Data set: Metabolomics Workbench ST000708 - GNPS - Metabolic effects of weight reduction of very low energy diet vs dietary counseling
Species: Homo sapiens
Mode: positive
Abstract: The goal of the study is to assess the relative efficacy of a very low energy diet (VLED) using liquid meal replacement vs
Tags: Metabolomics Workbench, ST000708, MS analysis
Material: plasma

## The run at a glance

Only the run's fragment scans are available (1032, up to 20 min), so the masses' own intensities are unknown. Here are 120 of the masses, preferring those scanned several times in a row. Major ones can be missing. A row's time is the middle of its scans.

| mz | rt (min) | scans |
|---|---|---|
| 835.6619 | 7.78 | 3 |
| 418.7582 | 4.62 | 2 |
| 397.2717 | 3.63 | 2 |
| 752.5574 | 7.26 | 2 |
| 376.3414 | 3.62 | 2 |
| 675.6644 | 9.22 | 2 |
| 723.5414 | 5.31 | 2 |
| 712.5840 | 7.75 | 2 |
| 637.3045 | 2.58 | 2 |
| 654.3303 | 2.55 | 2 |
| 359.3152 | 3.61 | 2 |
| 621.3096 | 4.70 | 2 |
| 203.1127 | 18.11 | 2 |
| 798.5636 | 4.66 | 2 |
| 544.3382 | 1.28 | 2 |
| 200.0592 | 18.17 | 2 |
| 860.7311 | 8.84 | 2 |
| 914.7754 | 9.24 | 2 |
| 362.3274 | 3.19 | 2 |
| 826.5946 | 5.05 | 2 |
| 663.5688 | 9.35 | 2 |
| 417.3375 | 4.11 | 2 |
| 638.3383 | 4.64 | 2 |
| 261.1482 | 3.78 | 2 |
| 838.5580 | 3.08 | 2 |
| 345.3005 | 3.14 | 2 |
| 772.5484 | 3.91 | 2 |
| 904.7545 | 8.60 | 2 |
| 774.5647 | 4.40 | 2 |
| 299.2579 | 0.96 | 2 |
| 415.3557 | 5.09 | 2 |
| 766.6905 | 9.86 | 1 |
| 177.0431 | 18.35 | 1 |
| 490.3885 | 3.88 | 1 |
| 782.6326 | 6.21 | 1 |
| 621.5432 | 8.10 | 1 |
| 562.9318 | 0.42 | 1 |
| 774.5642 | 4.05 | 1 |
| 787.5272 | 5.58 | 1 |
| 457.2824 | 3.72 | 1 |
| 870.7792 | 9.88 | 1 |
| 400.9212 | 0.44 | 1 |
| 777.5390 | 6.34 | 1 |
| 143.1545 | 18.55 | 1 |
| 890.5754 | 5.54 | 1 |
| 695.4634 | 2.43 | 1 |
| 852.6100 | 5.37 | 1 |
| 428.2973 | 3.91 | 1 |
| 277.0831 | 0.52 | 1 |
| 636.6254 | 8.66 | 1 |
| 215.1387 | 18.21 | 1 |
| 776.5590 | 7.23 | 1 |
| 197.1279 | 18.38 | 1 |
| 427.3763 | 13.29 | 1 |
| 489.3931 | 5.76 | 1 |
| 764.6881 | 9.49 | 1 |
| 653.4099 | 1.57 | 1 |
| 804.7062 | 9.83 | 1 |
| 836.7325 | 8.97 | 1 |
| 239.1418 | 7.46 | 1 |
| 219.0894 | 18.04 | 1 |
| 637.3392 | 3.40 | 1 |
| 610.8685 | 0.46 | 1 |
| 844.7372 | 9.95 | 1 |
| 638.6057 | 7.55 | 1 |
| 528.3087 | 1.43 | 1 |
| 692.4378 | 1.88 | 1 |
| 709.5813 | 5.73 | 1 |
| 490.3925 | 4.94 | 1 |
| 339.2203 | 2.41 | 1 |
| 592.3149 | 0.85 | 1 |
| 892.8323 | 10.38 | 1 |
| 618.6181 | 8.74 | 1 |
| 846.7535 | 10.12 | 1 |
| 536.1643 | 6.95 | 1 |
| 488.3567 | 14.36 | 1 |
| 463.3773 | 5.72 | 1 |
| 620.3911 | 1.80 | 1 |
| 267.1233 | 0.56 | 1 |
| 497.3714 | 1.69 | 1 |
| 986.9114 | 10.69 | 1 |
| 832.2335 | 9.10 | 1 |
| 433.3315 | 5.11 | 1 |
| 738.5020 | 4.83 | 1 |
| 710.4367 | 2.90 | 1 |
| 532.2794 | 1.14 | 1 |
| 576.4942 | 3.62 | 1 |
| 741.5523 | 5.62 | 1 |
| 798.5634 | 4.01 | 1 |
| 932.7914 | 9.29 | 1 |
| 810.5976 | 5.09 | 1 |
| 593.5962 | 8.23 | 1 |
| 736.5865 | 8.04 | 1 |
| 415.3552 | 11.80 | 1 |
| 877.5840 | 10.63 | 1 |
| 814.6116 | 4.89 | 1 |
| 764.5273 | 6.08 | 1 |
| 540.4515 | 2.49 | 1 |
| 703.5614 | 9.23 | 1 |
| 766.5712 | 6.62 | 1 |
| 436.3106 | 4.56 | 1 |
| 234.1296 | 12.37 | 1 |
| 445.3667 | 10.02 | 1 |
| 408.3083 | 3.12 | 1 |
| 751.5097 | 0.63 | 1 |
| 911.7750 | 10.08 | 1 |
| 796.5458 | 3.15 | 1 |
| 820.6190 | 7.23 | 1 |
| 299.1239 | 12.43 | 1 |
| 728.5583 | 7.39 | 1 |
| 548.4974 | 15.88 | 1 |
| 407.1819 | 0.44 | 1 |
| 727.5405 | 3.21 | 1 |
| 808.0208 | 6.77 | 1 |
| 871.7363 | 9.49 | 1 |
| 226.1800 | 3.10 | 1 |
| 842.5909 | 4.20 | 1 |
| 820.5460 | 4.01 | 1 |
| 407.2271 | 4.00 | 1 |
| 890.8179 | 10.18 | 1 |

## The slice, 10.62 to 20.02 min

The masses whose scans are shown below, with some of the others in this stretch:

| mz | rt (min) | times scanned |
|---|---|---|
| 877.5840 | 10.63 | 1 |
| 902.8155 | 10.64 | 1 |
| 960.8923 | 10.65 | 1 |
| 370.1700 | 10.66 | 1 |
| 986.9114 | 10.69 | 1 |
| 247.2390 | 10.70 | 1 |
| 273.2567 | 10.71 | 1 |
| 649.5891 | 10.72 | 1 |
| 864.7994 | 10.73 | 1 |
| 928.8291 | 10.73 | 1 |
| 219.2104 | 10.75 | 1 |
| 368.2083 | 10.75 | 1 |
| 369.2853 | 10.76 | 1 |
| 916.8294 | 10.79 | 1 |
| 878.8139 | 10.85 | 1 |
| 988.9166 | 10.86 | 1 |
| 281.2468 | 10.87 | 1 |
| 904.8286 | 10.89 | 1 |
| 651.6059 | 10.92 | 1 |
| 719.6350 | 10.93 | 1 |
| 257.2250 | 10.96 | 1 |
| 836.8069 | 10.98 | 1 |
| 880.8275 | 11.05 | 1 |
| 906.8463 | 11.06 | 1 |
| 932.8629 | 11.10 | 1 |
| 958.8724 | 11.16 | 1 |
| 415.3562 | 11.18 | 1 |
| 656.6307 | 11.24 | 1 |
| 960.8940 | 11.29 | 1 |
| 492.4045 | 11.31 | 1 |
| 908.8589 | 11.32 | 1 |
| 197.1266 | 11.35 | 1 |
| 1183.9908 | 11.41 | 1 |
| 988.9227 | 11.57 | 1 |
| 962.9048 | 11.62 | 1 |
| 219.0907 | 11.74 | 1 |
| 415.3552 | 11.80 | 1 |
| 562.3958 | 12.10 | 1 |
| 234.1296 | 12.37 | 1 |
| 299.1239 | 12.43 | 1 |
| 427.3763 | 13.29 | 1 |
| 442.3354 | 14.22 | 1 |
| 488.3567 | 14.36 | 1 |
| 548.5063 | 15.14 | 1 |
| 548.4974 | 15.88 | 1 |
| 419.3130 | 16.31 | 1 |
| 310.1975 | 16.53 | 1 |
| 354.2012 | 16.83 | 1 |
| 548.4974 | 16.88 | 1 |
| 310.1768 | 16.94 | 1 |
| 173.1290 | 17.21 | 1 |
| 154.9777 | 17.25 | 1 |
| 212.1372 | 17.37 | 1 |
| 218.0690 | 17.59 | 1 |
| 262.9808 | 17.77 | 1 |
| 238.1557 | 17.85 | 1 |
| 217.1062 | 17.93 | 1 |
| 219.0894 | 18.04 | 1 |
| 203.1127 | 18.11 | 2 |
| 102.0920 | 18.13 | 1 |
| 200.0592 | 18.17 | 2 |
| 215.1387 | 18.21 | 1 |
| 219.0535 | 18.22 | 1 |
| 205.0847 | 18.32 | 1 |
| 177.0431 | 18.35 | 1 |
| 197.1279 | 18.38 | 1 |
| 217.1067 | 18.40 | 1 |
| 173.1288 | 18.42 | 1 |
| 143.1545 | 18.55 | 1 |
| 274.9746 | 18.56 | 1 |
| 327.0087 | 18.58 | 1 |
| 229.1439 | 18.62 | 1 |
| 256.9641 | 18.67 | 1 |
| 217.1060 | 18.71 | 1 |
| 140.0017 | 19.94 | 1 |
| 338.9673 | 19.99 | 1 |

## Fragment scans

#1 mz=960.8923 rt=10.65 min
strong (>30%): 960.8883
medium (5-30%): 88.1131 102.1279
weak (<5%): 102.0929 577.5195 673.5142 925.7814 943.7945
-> Ion formula probably C61H118NO6+. Likely class: Glycerolipids.
Fragment ions:
  577.5195: C37H69O4+
  960.8883: C61H118NO6+ (precursor)

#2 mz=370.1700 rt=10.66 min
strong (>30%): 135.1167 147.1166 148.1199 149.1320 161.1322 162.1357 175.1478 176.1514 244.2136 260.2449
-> By mass alone: 161.1322 C12H17+, 149.1320 C11H17+, 147.1166 C11H15+, 135.1167 C10H15+. Formula: undetermined. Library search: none.

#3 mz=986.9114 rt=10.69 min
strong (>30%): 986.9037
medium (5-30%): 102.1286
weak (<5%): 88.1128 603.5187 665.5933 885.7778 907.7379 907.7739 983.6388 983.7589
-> Ion formula probably C63H120NO6+.

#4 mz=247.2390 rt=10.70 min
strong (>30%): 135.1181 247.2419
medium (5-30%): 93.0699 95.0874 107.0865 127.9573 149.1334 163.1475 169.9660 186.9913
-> Formula: undetermined. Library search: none.

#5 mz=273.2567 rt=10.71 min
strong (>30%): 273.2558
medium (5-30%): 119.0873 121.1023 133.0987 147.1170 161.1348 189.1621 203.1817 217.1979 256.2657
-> By mass alone: 147.1170 C11H15+. Formula: undetermined. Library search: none.

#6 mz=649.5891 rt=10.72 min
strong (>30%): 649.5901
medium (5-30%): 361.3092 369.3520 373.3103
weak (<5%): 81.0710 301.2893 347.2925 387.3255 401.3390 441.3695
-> Tentatively the lipid CE 18:2 (C45H76O2, [M+H]+).
Fragment ions:
  301.2893: C22H37+
  347.2925: C23H39O2+
  361.3092: C24H41O2+
  369.3520: C27H45+
  373.3103: C25H41O2+
  387.3255: C26H43O2+
  401.3390: C27H45O2+
  441.3695: C30H49O2+
  649.5901: C45H77O2+ (precursor)

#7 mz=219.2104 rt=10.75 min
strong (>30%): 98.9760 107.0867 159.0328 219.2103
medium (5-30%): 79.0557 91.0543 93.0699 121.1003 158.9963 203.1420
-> Ion formula probably C16H27+. This spectrum alone may not be enough to confirm it.

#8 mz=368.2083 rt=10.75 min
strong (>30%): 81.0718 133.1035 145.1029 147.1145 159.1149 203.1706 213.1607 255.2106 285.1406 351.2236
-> Formula: undetermined. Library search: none.

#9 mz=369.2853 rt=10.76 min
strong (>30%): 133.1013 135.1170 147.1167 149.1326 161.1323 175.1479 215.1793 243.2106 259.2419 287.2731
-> By mass alone: 161.1323 C12H17+, 149.1326 C11H17+, 147.1167 C11H15+, 135.1170 C10H15+, 133.1013 C10H13+. Formula candidates: C19H37N4O3+ 0.10. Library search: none.

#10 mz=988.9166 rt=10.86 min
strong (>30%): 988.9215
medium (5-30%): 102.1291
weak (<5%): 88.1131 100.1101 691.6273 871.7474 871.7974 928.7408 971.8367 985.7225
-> Ion formula probably C63H120NO6+. The selected precursor is its M+2 isotope peak.

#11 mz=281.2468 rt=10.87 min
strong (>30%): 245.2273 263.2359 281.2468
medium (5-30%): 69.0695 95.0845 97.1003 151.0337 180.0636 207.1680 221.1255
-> Mass differences fit H2O to 263.2359, 2 H2O to 245.2273. By mass alone: 97.1003 C7H13+, 69.0695 C5H9+. Formula: undetermined. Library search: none.

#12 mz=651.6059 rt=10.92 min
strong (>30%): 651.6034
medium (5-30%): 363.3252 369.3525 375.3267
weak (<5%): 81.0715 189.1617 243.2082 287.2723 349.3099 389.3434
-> Tentatively the lipid CE 18:1 (C45H78O2, [M+H]+).
Fragment ions:
  287.2723: C21H35+
  349.3099: C23H41O2+
  363.3252: C24H43O2+
  369.3525: C27H45+
  375.3267: C25H43O2+
  389.3434: C26H45O2+
  651.6034: C45H79O2+ (precursor)

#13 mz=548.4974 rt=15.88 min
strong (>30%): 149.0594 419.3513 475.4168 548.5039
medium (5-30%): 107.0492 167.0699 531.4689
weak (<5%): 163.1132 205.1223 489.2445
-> [M+NH4]+ of C35H62O3; probably Irganox 1076, CCCCCCCCCCCCCCCCCCOC(=O)CCc1cc(C(C)(C)C)c(O)c(C(C)(C)C)c1 or a near isomer. Likely class: Fatty Acyls.
Chance of each structure for C35H62O3 [M+NH4]+:
  Irganox 1076, CCCCCCCCCCCCCCCCCCOC(=O)CCc1cc(C(C)(C)C)c(O)c(C(C)(C)C)c1, p=0.39
  octadecyl 3-(2,3-ditert-butyl-4-hydroxyphenyl)propanoate, CCCCCCCCCCCCCCCCCCOC(=O)CCc1ccc(O)c(C(C)(C)C)c1C(C)(C)C, p=0.03
  none of these, p=0.58
Fragment ions:
  107.0492: C7H7O+
  149.0594: C9H9O2+
  167.0699: C9H11O3+
  419.3513: C27H47O3+
  475.4168: C31H55O3+ loss of C4H11N
  548.5039: C35H66NO3+ (precursor)

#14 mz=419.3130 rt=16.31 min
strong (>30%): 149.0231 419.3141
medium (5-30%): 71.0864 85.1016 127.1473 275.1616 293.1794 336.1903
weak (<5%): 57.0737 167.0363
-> Ion formula probably C26H43O4+. This spectrum alone may not be enough to confirm it.
Fragment ions:
  71.0864: C5H11+
  85.1016: C6H13+
  127.1473: C9H19+
  149.0231: C8H5O3+
  419.3141: C26H43O4+ (precursor)

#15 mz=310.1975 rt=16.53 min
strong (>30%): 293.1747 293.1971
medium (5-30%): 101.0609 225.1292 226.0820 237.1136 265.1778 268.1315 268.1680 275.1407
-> Mass differences fit CH3NO to 265.1778. Formula: undetermined. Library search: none.

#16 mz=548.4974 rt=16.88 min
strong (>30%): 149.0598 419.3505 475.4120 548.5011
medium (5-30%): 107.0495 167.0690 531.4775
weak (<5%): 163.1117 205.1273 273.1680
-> [M+NH4]+ of C35H62O3; probably Irganox 1076, CCCCCCCCCCCCCCCCCCOC(=O)CCc1cc(C(C)(C)C)c(O)c(C(C)(C)C)c1 or a near isomer. Likely class: Fatty Acyls.
Chance of each structure for C35H62O3 [M+NH4]+:
  Irganox 1076, CCCCCCCCCCCCCCCCCCOC(=O)CCc1cc(C(C)(C)C)c(O)c(C(C)(C)C)c1, p=0.39
  octadecyl 3-(2,3-ditert-butyl-4-hydroxyphenyl)propanoate, CCCCCCCCCCCCCCCCCCOC(=O)CCc1ccc(O)c(C(C)(C)C)c1C(C)(C)C, p=0.03
  none of these, p=0.58
Fragment ions:
  107.0495: C7H7O+
  149.0598: C9H9O2+
  163.1117: C11H15O+
  419.3505: C27H47O3+
  475.4120: C31H55O3+ loss of C4H11N
  531.4775: C35H63O3+ loss of NH3
  548.5011: C35H66NO3+ (precursor)

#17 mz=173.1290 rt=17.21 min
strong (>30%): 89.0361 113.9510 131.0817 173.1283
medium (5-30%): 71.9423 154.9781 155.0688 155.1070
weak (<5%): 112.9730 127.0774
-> [M+H]+ of C8H16N2O2; best candidate, uncertain: N,N'-di(propan-2-yl)oxamide, CC(C)NC(=O)C(=O)NC(C)C.

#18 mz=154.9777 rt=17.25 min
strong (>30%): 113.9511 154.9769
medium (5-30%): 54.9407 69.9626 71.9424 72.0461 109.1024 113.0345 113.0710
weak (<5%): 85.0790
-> Likely inorganic or metal-containing ion.

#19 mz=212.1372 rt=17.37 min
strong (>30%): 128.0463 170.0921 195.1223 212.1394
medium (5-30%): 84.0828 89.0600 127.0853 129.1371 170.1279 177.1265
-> Mass differences fit C2H2O to 170.1279. By mass alone: 89.0600 C4H9O2+. Formula: undetermined. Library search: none.

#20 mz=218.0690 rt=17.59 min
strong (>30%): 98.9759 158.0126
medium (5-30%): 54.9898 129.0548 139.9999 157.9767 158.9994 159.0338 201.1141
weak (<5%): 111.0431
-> Reads as calcium adduct ion (CaC7H16NO4+).

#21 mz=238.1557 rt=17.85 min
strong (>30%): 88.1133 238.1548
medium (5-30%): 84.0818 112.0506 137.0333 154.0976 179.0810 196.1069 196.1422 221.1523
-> By mass alone: 84.0818 C5H10N+. Formula: undetermined. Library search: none.

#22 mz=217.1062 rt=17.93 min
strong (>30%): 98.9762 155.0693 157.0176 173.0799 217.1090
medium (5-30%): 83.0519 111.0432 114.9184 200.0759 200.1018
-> Formula: undetermined. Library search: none.

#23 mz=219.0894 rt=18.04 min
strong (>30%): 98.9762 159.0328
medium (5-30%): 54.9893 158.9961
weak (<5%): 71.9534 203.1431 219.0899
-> Likely metal adduct ion.

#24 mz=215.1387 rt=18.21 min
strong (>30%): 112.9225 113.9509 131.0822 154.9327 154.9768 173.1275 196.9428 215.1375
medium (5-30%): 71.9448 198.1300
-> Mass differences fit C2H2O to 173.1275. Formula: undetermined. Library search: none.

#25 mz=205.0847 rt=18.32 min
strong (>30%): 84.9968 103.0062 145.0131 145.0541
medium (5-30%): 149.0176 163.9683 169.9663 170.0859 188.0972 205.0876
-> Reads as calcium adduct ion (CaC6H17N2O3+).

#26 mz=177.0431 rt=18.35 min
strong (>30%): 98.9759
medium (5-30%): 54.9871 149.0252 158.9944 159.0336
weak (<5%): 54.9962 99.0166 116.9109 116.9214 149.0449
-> Likely metal adduct ion.

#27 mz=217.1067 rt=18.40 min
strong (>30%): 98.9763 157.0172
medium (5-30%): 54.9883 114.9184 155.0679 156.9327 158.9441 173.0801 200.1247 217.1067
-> Ion formula probably C10H17O5+. This spectrum alone may not be enough to confirm it. Some main peaks are unassigned, so the spectrum may be mixed.

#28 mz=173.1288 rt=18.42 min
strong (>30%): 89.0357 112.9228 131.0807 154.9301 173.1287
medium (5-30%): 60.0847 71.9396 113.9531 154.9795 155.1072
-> By mass alone: 131.0807 C5H11N2O2+. Formula: undetermined. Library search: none.

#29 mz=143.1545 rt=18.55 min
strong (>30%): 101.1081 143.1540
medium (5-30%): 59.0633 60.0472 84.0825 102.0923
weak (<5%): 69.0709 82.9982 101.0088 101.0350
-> Ion formula probably C8H19N2+. This spectrum alone may not be enough to confirm it.

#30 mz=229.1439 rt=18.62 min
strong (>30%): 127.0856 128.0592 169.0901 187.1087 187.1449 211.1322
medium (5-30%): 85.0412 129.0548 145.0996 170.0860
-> Formula: undetermined. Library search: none.

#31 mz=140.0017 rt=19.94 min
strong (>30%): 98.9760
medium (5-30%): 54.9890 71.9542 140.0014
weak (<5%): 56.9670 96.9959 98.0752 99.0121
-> Likely inorganic or metal-containing ion.

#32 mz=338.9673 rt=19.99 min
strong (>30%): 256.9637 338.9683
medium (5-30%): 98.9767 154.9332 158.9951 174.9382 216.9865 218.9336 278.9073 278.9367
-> Likely inorganic or metal-containing ion.

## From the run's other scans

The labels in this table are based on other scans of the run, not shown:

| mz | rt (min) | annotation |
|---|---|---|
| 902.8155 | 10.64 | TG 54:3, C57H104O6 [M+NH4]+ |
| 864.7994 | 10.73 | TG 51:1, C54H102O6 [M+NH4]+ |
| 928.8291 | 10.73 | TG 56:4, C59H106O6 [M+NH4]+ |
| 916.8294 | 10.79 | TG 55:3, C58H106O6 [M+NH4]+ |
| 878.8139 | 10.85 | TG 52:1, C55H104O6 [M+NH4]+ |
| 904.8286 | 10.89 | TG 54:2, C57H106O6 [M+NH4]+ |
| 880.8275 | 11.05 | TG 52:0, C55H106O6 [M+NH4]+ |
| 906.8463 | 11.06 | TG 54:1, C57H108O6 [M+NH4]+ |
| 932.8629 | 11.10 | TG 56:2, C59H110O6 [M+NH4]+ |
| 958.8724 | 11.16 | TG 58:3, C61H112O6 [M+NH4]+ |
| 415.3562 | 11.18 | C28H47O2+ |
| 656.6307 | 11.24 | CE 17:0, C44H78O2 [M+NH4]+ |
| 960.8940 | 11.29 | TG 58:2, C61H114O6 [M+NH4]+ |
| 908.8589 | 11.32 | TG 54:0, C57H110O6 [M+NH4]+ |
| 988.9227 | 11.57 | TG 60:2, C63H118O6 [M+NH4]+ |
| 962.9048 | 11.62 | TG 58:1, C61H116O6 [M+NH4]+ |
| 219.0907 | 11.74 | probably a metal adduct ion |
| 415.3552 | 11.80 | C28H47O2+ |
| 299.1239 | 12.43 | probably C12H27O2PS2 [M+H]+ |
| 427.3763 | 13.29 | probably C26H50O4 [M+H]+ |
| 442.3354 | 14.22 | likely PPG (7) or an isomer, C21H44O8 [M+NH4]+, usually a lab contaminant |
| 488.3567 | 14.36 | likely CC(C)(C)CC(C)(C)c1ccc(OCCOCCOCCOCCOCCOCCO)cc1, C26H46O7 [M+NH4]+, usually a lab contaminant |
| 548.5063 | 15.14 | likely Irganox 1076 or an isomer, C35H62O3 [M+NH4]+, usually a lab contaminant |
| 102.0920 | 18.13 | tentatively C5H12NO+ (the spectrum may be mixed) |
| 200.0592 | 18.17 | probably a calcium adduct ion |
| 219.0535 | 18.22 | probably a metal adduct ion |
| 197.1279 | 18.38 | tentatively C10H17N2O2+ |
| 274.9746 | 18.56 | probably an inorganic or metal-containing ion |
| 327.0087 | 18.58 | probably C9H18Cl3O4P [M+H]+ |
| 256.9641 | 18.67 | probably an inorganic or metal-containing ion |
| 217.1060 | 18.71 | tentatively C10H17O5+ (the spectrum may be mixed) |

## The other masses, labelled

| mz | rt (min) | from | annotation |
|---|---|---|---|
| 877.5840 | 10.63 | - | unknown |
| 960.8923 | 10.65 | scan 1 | tentatively C61H118NO6+ |
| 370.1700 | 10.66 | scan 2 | unknown |
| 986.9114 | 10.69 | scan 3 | tentatively C63H120NO6+ |
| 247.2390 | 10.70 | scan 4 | unknown |
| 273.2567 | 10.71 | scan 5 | unknown |
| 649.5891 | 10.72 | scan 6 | tentatively CE 18:2, C45H76O2 [M+H]+ |
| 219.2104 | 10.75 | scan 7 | tentatively C16H27+ |
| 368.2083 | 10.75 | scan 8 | unknown |
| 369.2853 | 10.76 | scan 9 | unknown |
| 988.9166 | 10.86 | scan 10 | perhaps an isotope peak of C63H120NO6+ |
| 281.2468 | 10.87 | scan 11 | unknown |
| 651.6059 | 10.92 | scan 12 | tentatively CE 18:1, C45H78O2 [M+H]+ |
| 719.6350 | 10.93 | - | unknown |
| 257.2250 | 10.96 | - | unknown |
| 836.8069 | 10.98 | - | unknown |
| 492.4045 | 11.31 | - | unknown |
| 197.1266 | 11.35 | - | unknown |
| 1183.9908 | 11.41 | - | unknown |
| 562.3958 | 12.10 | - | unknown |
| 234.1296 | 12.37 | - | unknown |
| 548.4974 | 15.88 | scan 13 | likely Irganox 1076 or an isomer, C35H62O3 [M+NH4]+, usually a lab contaminant |
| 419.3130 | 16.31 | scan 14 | tentatively C26H43O4+ |
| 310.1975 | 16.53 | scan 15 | unknown |
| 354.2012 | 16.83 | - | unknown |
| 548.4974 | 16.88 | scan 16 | likely Irganox 1076 or an isomer, C35H62O3 [M+NH4]+, usually a lab contaminant |
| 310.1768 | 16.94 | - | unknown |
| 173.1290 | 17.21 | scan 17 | tentatively N,N'-di(propan-2-yl)oxamide, C8H16N2O2 [M+H]+ |
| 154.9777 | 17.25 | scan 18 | probably an inorganic or metal-containing ion |
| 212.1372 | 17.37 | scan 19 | unknown |
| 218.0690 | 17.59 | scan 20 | probably a calcium adduct ion |
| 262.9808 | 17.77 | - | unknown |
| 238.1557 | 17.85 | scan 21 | unknown |
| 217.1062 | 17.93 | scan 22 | unknown |
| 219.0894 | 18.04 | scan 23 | probably a metal adduct ion |
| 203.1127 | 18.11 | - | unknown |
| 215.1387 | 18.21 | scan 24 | unknown |
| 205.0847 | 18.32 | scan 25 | probably a calcium adduct ion |
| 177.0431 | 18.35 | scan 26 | probably a metal adduct ion |
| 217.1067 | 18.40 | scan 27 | tentatively C10H17O5+ (the spectrum may be mixed) |
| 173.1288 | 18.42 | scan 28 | unknown |
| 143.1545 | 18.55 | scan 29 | tentatively C8H19N2+ |
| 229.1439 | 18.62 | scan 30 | unknown |
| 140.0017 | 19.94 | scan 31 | probably an inorganic or metal-containing ion |
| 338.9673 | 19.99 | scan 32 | probably an inorganic or metal-containing ion |